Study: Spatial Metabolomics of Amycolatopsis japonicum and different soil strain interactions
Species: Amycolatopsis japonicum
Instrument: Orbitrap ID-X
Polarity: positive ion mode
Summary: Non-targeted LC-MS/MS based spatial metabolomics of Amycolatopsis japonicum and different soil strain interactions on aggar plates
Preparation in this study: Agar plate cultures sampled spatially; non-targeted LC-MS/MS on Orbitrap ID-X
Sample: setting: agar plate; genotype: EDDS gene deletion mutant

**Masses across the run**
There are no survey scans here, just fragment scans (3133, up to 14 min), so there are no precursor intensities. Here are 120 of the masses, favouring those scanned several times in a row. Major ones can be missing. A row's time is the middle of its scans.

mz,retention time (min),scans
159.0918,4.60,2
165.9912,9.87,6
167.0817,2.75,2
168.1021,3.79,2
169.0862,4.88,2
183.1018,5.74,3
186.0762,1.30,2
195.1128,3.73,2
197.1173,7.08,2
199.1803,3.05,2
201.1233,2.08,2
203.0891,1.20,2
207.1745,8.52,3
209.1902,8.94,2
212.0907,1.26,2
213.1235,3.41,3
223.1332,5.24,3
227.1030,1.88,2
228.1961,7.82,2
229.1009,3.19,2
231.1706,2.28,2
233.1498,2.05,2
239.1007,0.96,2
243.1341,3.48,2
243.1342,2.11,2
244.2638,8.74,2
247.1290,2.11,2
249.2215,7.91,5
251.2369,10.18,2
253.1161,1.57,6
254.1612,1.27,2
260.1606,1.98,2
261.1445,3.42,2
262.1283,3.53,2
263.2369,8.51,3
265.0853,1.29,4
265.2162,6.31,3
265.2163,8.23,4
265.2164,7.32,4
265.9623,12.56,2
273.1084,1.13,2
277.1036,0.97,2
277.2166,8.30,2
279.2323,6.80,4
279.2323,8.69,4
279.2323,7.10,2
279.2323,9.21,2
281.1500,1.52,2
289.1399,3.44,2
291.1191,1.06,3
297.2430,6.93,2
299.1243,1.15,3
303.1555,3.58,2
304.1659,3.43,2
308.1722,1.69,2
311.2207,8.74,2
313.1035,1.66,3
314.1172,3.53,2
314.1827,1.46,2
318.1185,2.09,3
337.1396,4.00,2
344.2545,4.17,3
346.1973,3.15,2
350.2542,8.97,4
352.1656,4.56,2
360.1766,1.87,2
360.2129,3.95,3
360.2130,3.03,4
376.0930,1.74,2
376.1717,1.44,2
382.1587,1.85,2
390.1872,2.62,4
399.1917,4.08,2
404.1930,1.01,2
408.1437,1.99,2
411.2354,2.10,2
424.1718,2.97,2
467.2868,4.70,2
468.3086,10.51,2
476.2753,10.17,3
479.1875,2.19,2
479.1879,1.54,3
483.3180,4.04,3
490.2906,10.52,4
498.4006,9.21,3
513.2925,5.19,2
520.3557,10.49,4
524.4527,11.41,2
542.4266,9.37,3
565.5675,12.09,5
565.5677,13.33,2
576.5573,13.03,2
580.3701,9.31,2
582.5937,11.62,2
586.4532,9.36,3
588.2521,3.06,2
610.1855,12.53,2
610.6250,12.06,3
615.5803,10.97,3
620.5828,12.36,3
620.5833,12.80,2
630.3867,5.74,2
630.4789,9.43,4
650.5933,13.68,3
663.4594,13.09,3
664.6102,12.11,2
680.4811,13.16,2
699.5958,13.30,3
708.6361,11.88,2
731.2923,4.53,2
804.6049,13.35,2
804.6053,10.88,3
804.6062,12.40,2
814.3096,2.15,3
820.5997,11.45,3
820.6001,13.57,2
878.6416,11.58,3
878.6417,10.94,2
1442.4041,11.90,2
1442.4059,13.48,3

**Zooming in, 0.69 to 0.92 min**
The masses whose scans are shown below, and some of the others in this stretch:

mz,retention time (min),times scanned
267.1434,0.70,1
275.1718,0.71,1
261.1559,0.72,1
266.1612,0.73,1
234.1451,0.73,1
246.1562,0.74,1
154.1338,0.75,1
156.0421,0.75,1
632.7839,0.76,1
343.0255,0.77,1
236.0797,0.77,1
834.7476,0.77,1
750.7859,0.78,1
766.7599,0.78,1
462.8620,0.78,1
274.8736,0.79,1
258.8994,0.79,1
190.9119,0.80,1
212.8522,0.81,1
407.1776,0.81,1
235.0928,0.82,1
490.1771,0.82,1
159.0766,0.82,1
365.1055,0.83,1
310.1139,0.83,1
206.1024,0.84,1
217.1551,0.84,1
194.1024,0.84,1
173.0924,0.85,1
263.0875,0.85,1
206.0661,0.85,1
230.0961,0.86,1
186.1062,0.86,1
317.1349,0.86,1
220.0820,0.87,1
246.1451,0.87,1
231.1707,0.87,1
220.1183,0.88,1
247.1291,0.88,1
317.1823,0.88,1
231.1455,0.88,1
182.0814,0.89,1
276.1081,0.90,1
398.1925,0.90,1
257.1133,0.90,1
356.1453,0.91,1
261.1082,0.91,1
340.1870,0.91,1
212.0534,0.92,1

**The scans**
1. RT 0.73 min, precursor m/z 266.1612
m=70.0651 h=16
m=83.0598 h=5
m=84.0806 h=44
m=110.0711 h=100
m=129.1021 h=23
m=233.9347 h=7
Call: Formula candidates: C12H20N5O2+ 0.77. The first would be C12H19N5O2 as [M+H]+. Under C12H20N5O2+: assigned ions: 129.1021 C6H13N2O+, 110.0711 C5H8N3+, 84.0806 C5H10N+, 83.0598 C4H7N2+, 70.0651 C4H8N+.

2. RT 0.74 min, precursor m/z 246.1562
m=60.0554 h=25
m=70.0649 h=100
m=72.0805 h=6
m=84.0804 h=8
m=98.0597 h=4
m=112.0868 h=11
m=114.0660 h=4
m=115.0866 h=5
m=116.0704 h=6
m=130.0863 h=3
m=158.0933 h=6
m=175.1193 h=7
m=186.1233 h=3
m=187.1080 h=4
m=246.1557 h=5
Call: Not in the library, but it fragments like 2-(2-amino-5-carbamimidamidopentanamido)-3-methylpentanoic acid (CCC(C)C(NC(=O)C(N)CCCN=C(N)N)C(=O)O) offset by -42.0470 = -C3H6. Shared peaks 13, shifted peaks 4. Ion C9H20N5O3+, neutral C9H19N5O3. The formula is firmer than the structure.
Fragment ions: 246.1557 = C9H20N5O3+ precursor; 187.1080 = C8H15N2O3+ loss of CH5N3; 186.1233 = C8H16N3O2+ loss of CH4N2O; 175.1193 = C6H15N4O2+ loss of C3H5NO; 116.0704 = C5H10NO2+ loss of C4H10N4O; 115.0866 = C5H11N2O+ loss of C4H9N3O2; 114.0660 = C4H8N3O+ loss of C5H12N2O2; 112.0868 = C5H10N3+ loss of C4H10N2O3; 98.0597 = C5H8NO+ loss of C4H12N4O2; 84.0804 = C5H10N+ loss of C4H10N4O3; 72.0805 = C4H10N+ loss of C5H10N4O3; 70.0649 = C4H8N+ loss of C5H12N4O3

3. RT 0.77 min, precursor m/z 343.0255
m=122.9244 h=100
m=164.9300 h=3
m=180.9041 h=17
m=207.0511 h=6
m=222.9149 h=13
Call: Likely inorganic or metal-containing ion. Confidence 0.65.

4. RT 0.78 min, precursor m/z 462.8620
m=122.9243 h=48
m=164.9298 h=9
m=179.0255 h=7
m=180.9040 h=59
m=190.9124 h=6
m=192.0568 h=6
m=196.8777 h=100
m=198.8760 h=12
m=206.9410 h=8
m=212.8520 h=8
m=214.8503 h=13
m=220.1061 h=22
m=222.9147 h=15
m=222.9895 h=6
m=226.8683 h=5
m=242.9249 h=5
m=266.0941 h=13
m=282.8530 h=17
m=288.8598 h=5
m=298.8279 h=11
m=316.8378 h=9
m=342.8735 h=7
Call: Likely inorganic or metal-containing ion. Confidence 0.80.

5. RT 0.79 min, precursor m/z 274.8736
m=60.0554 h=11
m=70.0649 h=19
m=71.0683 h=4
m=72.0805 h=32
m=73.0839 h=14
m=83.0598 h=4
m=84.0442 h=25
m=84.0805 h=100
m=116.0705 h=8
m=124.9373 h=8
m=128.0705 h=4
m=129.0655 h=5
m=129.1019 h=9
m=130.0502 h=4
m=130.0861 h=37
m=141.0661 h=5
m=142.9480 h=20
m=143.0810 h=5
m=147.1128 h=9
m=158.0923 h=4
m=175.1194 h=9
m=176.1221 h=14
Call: Fragments with one fitting formula: 72.0805 C4H10N+, 70.0649 C4H8N+. Commonly read as 70.0649 (proline immonium), though other structures fit.

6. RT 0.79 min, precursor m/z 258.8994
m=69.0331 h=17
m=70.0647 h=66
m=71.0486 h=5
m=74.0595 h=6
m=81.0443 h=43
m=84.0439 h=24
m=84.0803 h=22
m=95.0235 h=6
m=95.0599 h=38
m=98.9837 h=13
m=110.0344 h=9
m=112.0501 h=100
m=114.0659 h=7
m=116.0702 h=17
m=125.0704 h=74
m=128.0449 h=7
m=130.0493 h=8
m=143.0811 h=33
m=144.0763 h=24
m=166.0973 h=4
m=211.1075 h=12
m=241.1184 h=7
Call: Unassigned.

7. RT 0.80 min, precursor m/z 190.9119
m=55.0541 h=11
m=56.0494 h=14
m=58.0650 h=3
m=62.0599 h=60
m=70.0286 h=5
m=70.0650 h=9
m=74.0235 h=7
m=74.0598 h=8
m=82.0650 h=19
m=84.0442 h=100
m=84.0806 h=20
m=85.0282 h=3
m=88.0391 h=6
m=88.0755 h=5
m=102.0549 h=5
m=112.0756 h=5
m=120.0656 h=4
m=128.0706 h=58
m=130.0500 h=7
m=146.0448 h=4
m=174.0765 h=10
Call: Unknown.

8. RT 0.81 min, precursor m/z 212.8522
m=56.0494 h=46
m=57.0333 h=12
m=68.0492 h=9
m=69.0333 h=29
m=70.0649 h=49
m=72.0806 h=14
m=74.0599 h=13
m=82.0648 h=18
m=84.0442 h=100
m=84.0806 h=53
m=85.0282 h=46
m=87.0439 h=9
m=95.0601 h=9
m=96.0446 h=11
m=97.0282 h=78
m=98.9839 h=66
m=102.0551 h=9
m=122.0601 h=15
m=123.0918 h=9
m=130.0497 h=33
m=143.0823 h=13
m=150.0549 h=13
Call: Not annotated.

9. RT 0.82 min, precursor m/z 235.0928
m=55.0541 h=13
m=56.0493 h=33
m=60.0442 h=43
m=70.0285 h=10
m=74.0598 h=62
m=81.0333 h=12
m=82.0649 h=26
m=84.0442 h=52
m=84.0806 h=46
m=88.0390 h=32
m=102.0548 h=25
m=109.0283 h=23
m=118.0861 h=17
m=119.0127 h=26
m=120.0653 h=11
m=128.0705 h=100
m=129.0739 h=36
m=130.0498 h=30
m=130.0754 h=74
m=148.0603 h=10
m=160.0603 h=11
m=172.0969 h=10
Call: Ion C8H15N2O6+, likely [M+H]+ of C8H14N2O6; structure open. Confidence 0.98. Likely class: Carboxylic acids and derivatives.
Fragment ions: 160.0603 = C6H10NO4+ loss of C2H5NO2; 148.0603 = C5H10NO4+ loss of C3H5NO2; 130.0498 = C5H8NO3+ loss of C3H7NO3; 128.0705 = C6H10NO2+ loss of C2H5NO4; 120.0653 = C4H10NO3+ loss of C4H5NO3; 118.0861 = C5H12NO2+ loss of C3H3NO4; 109.0283 = C6H5O2+; 102.0548 = C4H8NO2+ loss of C4H7NO4; 88.0390 = C3H6NO2+ loss of C5H9NO4; 84.0806 = C5H10N+ loss of C3H5NO6; 84.0442 = C4H6NO+ loss of C4H9NO5; 82.0649 = C5H8N+ loss of C3H7NO6; 81.0333 = C5H5O+ loss of C3H10N2O5; 74.0598 = C3H8NO+ loss of C5H7NO5; 70.0285 = C3H4NO+ loss of C5H11NO5; 60.0442 = C2H6NO+ loss of C6H9NO5; 56.0493 = C3H6N+ loss of C5H9NO6; 55.0541 = C4H7+ loss of C4H8N2O6

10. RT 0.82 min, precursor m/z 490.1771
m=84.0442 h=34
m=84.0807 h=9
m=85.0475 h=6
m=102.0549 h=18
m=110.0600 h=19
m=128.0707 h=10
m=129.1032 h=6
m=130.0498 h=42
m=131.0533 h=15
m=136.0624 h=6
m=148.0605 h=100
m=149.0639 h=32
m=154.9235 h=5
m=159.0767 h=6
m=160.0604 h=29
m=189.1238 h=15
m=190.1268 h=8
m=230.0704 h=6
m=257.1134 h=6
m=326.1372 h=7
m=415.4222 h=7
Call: Probably not a sample metabolite as such: magnesium adduct ion, MgC17H30N4O11+. Confidence 0.56.

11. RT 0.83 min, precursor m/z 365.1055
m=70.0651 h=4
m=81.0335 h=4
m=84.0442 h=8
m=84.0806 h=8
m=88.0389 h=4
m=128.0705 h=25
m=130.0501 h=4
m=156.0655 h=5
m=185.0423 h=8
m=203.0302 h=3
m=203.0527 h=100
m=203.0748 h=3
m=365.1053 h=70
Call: Ion C12H22NaO11+, likely [M+Na]+ of C12H22O11; structure open. Confidence 0.90. Likely class: Organooxygen compounds.
Fragment ions: 365.1053 = C12H22NaO11+ precursor; 203.0527 = C6H12NaO6+ loss of C6H10O5; 185.0423 = C6H10NaO5+ loss of C6H12O6

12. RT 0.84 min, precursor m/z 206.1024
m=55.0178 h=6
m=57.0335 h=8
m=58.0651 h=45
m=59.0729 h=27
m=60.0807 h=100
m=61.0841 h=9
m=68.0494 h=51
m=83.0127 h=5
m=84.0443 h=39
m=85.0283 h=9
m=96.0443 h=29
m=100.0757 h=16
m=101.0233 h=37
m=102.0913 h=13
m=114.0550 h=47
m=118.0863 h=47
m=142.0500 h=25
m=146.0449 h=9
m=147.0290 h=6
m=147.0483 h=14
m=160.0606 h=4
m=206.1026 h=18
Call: Composition C8H16NO5+; not identified further. Confidence 0.96.
Fragment ions: 206.1026 = C8H16NO5+ precursor; 160.0606 = C6H10NO4+ loss of C2H6O; 147.0290 = C5H7O5+ loss of C3H9N; 146.0449 = C5H8NO4+ loss of C3H8O; 142.0500 = C6H8NO3+; 118.0863 = C5H12NO2+ loss of C3H4O3; 114.0550 = C5H8NO2+ loss of C3H8O3; 102.0913 = C5H12NO+ loss of C3H4O4; 101.0233 = C4H5O3+ loss of C4H11NO2; 100.0757 = C5H10NO+ loss of C3H6O4; 96.0443 = C5H6NO+; 85.0283 = C4H5O2+ loss of C4H11NO3; 84.0443 = C4H6NO+ loss of C4H10O4; 83.0127 = C4H3O2+; 68.0494 = C4H6N+ loss of C4H10O5; 60.0807 = C3H10N+ loss of C5H6O5; 58.0651 = C3H8N+ loss of C5H8O5; 57.0335 = C3H5O+ loss of C5H11NO4; 55.0178 = C3H3O+ loss of C5H13NO4

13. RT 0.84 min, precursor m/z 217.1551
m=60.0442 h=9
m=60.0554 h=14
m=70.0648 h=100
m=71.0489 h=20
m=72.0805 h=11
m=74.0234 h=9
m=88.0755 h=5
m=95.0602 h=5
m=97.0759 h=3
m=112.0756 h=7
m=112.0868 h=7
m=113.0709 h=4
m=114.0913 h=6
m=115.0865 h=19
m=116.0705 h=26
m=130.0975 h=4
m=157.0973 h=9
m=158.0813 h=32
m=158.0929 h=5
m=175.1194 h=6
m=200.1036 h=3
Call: Ion C10H21N2O3+, likely [M+H]+ of C10H20N2O3; structure open. Confidence 0.85. Likely class: Carboxylic acids and derivatives.
Fragment ions: 158.0813 = C7H12NO3+ loss of C3H9N; 157.0973 = C7H13N2O2+ loss of C3H8O; 116.0705 = C5H10NO2+ loss of C5H11NO; 115.0865 = C5H11N2O+ loss of C5H10O2; 114.0913 = C6H12NO+ loss of C4H9NO2; 112.0756 = C6H10NO+ loss of C4H11NO2; 95.0602 = C5H7N2+; 88.0755 = C4H10NO+ loss of C6H11NO2; 74.0234 = C2H4NO2+ loss of C8H17NO; 72.0805 = C4H10N+ loss of C6H11NO3; 71.0489 = C4H7O+ loss of C6H14N2O2; 70.0648 = C4H8N+ loss of C6H13NO3; 60.0442 = C2H6NO+ loss of C8H15NO2

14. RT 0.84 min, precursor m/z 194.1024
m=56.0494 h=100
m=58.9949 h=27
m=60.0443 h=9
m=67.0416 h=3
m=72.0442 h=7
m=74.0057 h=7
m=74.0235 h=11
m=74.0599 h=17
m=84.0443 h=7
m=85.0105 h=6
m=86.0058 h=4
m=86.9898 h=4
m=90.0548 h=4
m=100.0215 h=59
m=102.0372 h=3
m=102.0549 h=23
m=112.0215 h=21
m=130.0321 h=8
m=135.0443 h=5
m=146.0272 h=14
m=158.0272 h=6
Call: Ion C7H16NO5+, likely [M+H]+ of C7H15NO5; structure open. Confidence 0.76.
Fragment ions: 102.0549 = C4H8NO2+ loss of C3H8O3; 84.0443 = C4H6NO+; 74.0599 = C3H8NO+ loss of C4H8O4; 74.0235 = C2H4NO2+ loss of C5H12O3; 72.0442 = C3H6NO+ loss of C4H10O4; 60.0443 = C2H6NO+ loss of C5H10O4; 56.0494 = C3H6N+ loss of C4H10O5

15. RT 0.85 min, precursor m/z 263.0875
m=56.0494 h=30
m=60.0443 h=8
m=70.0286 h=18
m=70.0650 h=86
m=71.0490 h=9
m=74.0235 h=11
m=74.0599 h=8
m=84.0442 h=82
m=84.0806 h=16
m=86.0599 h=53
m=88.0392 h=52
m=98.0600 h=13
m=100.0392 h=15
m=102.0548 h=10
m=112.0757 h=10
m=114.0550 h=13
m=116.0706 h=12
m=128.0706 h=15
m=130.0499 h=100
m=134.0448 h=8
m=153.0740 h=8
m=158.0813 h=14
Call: Ion C9H15N2O7+, likely [M+H]+ of C9H14N2O7; structure open. Confidence 0.98. Likely class: Carboxylic acids and derivatives.
Fragment ions: 158.0813 = C7H12NO3+ loss of C2H3NO4; 134.0448 = C4H8NO4+ loss of C5H7NO3; 130.0499 = C5H8NO3+ loss of C4H7NO4; 128.0706 = C6H10NO2+ loss of C3H5NO5; 116.0706 = C5H10NO2+ loss of C4H5NO5; 114.0550 = C5H8NO2+ loss of C4H7NO5; 112.0757 = C6H10NO+ loss of C3H5NO6; 102.0548 = C4H8NO2+ loss of C5H7NO5; 100.0392 = C4H6NO2+ loss of C5H9NO5; 98.0600 = C5H8NO+ loss of C4H7NO6; 88.0392 = C3H6NO2+ loss of C6H9NO5; 86.0599 = C4H8NO+ loss of C5H7NO6; 84.0806 = C5H10N+ loss of C4H5NO7; 84.0442 = C4H6NO+ loss of C5H9NO6; 74.0599 = C3H8NO+ loss of C6H7NO6; 74.0235 = C2H4NO2+ loss of C7H11NO5; 71.0490 = C4H7O+ loss of C5H8N2O6; 70.0650 = C4H8N+ loss of C5H7NO7; 70.0286 = C3H4NO+ loss of C6H11NO6; 60.0443 = C2H6NO+; 56.0494 = C3H6N+

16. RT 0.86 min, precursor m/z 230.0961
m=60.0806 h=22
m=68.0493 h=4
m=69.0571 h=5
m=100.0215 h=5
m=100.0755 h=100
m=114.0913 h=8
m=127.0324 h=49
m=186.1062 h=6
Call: Composition C9H16N3O2S+; not identified further. Confidence 1.00. Likely class: Carboxylic acids and derivatives.
Fragment ions: 186.1062 = C8H16N3S+ loss of CO2; 127.0324 = C5H7N2S+ loss of C4H9NO2; 114.0913 = C6H12NO+ loss of C3H4N2OS; 100.0755 = C5H10NO+ loss of C4H6N2OS; 100.0215 = C4H6NS+ loss of C5H10N2O2; 68.0493 = C4H6N+ loss of C5H10N2O2S; 60.0806 = C3H10N+ loss of C6H6N2O2S

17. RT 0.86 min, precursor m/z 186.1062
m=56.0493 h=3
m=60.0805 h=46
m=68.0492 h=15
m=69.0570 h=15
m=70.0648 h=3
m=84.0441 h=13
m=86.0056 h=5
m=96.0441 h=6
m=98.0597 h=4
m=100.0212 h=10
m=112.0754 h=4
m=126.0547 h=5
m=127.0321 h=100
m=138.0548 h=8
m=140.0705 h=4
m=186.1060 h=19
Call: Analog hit: Ergothioneine | C[N+](C)(C)C(Cc1c[nH]c(=S)[nH]1)C(=O)[O-] | [M+H]+ | delta -43.9898 | -CO2. 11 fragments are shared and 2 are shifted. Formula C8H15N3S, [M+H]+. The formula is firmer than the structure.
Fragment ions: 186.1060 = C8H16N3S+ precursor; 127.0321 = C5H7N2S+ loss of C3H9N; 100.0212 = C4H6NS+ loss of C4H10N2; 86.0056 = C3H4NS+ loss of C5H12N2; 68.0492 = C4H6N+ loss of C4H10N2S; 60.0805 = C3H10N+ loss of C5H6N2S; 56.0493 = C3H6N+ loss of C5H10N2S

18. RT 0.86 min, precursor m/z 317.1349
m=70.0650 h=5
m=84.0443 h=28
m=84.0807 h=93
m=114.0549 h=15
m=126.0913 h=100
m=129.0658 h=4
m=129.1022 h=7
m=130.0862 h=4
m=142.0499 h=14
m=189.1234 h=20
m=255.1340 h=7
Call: Ion C13H21N2O7+, likely [M+H]+ of C13H20N2O7; structure open. Confidence 0.91. Likely class: Carboxylic acids and derivatives.
Fragment ions: 255.1340 = C12H19N2O4+ loss of CH2O3; 189.1234 = C8H17N2O3+ loss of C5H4O4; 142.0499 = C6H8NO3+ loss of C7H13NO4; 129.1022 = C6H13N2O+ loss of C7H8O6; 126.0913 = C7H12NO+ loss of C6H9NO6; 114.0549 = C5H8NO2+; 84.0807 = C5H10N+; 84.0443 = C4H6NO+; 70.0650 = C4H8N+

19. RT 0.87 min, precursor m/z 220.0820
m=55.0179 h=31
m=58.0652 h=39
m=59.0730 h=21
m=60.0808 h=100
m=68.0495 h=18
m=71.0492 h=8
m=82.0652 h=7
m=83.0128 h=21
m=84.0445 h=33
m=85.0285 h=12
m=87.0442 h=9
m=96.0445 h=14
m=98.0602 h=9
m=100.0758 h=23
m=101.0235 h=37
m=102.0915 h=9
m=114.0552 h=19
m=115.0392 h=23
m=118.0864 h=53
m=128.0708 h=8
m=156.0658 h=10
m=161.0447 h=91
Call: Ion C8H14NO6+, likely [M+H]+ of C8H13NO6; structure open. Confidence 0.85.
Fragment ions: 161.0447 = C6H9O5+ loss of C2H5NO; 156.0658 = C7H10NO3+ loss of CH2O2 + H2O; 128.0708 = C6H10NO2+ loss of C2H4O4; 118.0864 = C5H12NO2+ loss of C3H2O4; 115.0392 = C5H7O3+ loss of C3H7NO3; 114.0552 = C5H8NO2+ loss of C3H6O4; 102.0915 = C5H12NO+ loss of C3H2O5; 101.0235 = C4H5O3+ loss of C4H9NO3; 100.0758 = C5H10NO+ loss of C3H4O5; 98.0602 = C5H8NO+ loss of C3H6O5; 96.0445 = C5H6NO+ loss of C3H8O5; 87.0442 = C4H7O2+ loss of C4H7NO4; 85.0285 = C4H5O2+ loss of C4H9NO4; 84.0445 = C4H6NO+ loss of C4H8O5; 83.0128 = C4H3O2+ loss of C4H11NO4; 82.0652 = C5H8N+ loss of C3H6O6; 71.0492 = C4H7O+ loss of C4H7NO5; 68.0495 = C4H6N+ loss of C4H8O6; 60.0808 = C3H10N+ loss of C5H4O6; 58.0652 = C3H8N+ loss of C5H6O6; 55.0179 = C3H3O+ loss of C5H11NO5

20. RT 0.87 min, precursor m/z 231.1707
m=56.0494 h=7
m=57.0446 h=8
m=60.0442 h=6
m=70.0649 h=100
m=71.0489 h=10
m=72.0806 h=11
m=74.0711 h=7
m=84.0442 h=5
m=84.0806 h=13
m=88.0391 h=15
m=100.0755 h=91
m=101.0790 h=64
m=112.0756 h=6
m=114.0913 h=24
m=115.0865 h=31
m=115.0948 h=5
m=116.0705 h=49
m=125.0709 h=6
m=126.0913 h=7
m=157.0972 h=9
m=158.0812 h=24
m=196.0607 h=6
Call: Ion C11H23N2O3+, likely [M+H]+ of C11H22N2O3; structure open. Confidence 0.95. Likely class: Carboxylic acids and derivatives.
Fragment ions: 158.0812 = C7H12NO3+ loss of C4H11N; 157.0972 = C7H13N2O2+ loss of C4H10O; 126.0913 = C7H12NO+ loss of C4H11NO2; 125.0709 = C6H9N2O+; 116.0705 = C5H10NO2+ loss of C6H13NO; 115.0865 = C5H11N2O+ loss of C6H12O2; 114.0913 = C6H12NO+ loss of C5H11NO2; 112.0756 = C6H10NO+ loss of C5H13NO2; 100.0755 = C5H10NO+ loss of C6H13NO2; 88.0391 = C3H6NO2+ loss of C8H17NO; 84.0806 = C5H10N+ loss of C6H13NO3; 84.0442 = C4H6NO+ loss of C7H17NO2; 72.0806 = C4H10N+ loss of C7H13NO3; 71.0489 = C4H7O+ loss of C7H16N2O2; 70.0649 = C4H8N+ loss of C7H15NO3; 60.0442 = C2H6NO+ loss of C9H17NO2; 57.0446 = C2H5N2+ loss of C9H18O3; 56.0494 = C3H6N+ loss of C8H17NO3

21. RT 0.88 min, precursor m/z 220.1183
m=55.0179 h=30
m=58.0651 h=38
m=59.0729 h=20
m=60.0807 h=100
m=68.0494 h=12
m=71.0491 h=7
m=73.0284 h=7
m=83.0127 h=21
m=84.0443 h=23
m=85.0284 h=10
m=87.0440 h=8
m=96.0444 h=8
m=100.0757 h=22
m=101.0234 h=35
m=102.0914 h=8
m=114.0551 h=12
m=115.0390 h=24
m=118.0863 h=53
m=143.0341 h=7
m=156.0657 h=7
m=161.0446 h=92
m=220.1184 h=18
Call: Ion C9H18NO5+, likely [M+H]+ of C9H17NO5; structure open. Confidence 0.84.
Fragment ions: 220.1184 = C9H18NO5+ precursor; 161.0446 = C6H9O5+ loss of C3H9N; 156.0657 = C7H10NO3+; 143.0341 = C6H7O4+; 118.0863 = C5H12NO2+ loss of C4H6O3; 115.0390 = C5H7O3+ loss of C4H11NO2; 114.0551 = C5H8NO2+ loss of C4H10O3; 102.0914 = C5H12NO+ loss of C4H6O4; 101.0234 = C4H5O3+ loss of C5H13NO2; 100.0757 = C5H10NO+ loss of C4H8O4; 96.0444 = C5H6NO+; 87.0440 = C4H7O2+ loss of C5H11NO3; 85.0284 = C4H5O2+ loss of C5H13NO3; 84.0443 = C4H6NO+ loss of C5H12O4; 83.0127 = C4H3O2+; 73.0284 = C3H5O2+ loss of C6H13NO3; 71.0491 = C4H7O+ loss of C5H11NO4; 68.0494 = C4H6N+ loss of C5H12O5; 60.0807 = C3H10N+ loss of C6H8O5; 58.0651 = C3H8N+ loss of C6H10O5; 55.0179 = C3H3O+ loss of C6H15NO4

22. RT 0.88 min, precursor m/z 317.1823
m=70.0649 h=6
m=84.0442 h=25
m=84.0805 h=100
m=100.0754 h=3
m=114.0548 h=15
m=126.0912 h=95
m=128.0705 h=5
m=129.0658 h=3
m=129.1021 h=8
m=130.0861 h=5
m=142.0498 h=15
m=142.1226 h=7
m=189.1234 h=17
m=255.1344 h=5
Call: Ion C13H25N4O5+, likely [M+H]+ of C13H24N4O5; structure open. Confidence 0.88.
Fragment ions: 255.1344 = C12H19N2O4+ loss of CH6N2O; 189.1234 = C8H17N2O3+ loss of C5H8N2O2; 142.1226 = C8H16NO+ loss of C5H9N3O4; 142.0498 = C6H8NO3+ loss of C7H17N3O2; 130.0861 = C6H12NO2+ loss of C7H13N3O3; 129.1021 = C6H13N2O+ loss of C7H12N2O4; 128.0705 = C6H10NO2+ loss of C7H15N3O3; 126.0912 = C7H12NO+ loss of C6H13N3O4; 114.0548 = C5H8NO2+; 84.0805 = C5H10N+; 84.0442 = C4H6NO+; 70.0649 = C4H8N+

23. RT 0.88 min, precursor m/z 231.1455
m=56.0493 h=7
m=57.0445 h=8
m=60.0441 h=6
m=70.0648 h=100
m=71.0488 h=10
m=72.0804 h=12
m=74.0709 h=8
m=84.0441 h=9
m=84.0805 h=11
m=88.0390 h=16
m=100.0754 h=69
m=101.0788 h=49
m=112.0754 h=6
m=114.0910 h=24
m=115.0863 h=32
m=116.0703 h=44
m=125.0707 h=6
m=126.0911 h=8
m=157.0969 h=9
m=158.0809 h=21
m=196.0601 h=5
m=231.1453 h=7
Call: Ion C9H19N4O3+, likely [M+H]+ of C9H18N4O3; structure open. Confidence 0.97. Likely class: Carboxylic acids and derivatives.
Fragment ions: 231.1453 = C9H19N4O3+ precursor; 158.0809 = C7H12NO3+ loss of C2H7N3; 157.0969 = C7H13N2O2+ loss of C2H6N2O; 126.0911 = C7H12NO+ loss of C2H7N3O2; 125.0707 = C6H9N2O+ loss of C3H10N2O2; 116.0703 = C5H10NO2+ loss of C4H9N3O; 115.0863 = C5H11N2O+ loss of C4H8N2O2; 114.0910 = C6H12NO+ loss of C3H7N3O2; 112.0754 = C6H10NO+ loss of C3H9N3O2; 100.0754 = C5H10NO+ loss of C4H9N3O2; 88.0390 = C3H6NO2+ loss of C6H13N3O; 84.0805 = C5H10N+ loss of C4H9N3O3; 84.0441 = C4H6NO+ loss of C5H13N3O2; 72.0804 = C4H10N+ loss of C5H9N3O3; 71.0488 = C4H7O+ loss of C5H12N4O2; 70.0648 = C4H8N+ loss of C5H11N3O3; 60.0441 = C2H6NO+ loss of C7H13N3O2; 57.0445 = C2H5N2+ loss of C7H14N2O3; 56.0493 = C3H6N+ loss of C6H13N3O3

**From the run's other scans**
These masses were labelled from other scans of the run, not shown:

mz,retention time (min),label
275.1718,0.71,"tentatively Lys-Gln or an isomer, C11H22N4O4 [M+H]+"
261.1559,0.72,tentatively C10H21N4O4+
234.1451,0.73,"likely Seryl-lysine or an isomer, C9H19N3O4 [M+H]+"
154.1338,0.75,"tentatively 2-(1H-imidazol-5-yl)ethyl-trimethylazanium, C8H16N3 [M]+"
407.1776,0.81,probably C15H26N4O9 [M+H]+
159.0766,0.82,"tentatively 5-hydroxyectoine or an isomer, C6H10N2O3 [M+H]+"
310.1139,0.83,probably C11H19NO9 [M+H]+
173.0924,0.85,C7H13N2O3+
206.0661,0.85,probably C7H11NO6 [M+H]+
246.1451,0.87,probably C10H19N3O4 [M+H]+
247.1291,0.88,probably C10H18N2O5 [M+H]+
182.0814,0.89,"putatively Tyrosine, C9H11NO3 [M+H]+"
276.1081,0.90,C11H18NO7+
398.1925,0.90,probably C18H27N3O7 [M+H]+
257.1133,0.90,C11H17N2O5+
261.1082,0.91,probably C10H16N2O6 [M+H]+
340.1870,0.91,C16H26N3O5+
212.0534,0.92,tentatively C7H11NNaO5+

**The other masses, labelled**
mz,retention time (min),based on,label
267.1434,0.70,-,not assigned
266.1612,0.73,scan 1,not assigned
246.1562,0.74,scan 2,C9H20N5O3+
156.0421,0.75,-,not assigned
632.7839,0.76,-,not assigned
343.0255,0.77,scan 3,probably an inorganic or metal-containing ion
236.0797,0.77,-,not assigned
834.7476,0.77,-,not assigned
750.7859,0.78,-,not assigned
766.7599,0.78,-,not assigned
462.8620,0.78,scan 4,probably an inorganic or metal-containing ion
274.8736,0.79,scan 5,not assigned
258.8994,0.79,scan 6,not assigned
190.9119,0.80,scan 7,not assigned
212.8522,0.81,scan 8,not assigned
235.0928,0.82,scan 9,probably C8H14N2O6 [M+H]+
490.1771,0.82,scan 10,probably a magnesium adduct ion
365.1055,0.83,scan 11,probably C12H22O11 [M+Na]+
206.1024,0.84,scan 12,C8H16NO5+
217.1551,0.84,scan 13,probably C10H20N2O3 [M+H]+
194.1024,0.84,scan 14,probably C7H15NO5 [M+H]+
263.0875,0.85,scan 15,probably C9H14N2O7 [M+H]+
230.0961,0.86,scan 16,C9H16N3O2S+
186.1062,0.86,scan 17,probably C8H15N3S [M+H]+
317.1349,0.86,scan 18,probably C13H20N2O7 [M+H]+
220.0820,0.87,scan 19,probably C8H13NO6 [M+H]+
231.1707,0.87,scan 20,probably C11H22N2O3 [M+H]+
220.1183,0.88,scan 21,probably C9H17NO5 [M+H]+
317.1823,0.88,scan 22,probably C13H24N4O5 [M+H]+
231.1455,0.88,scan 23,probably C9H18N4O3 [M+H]+
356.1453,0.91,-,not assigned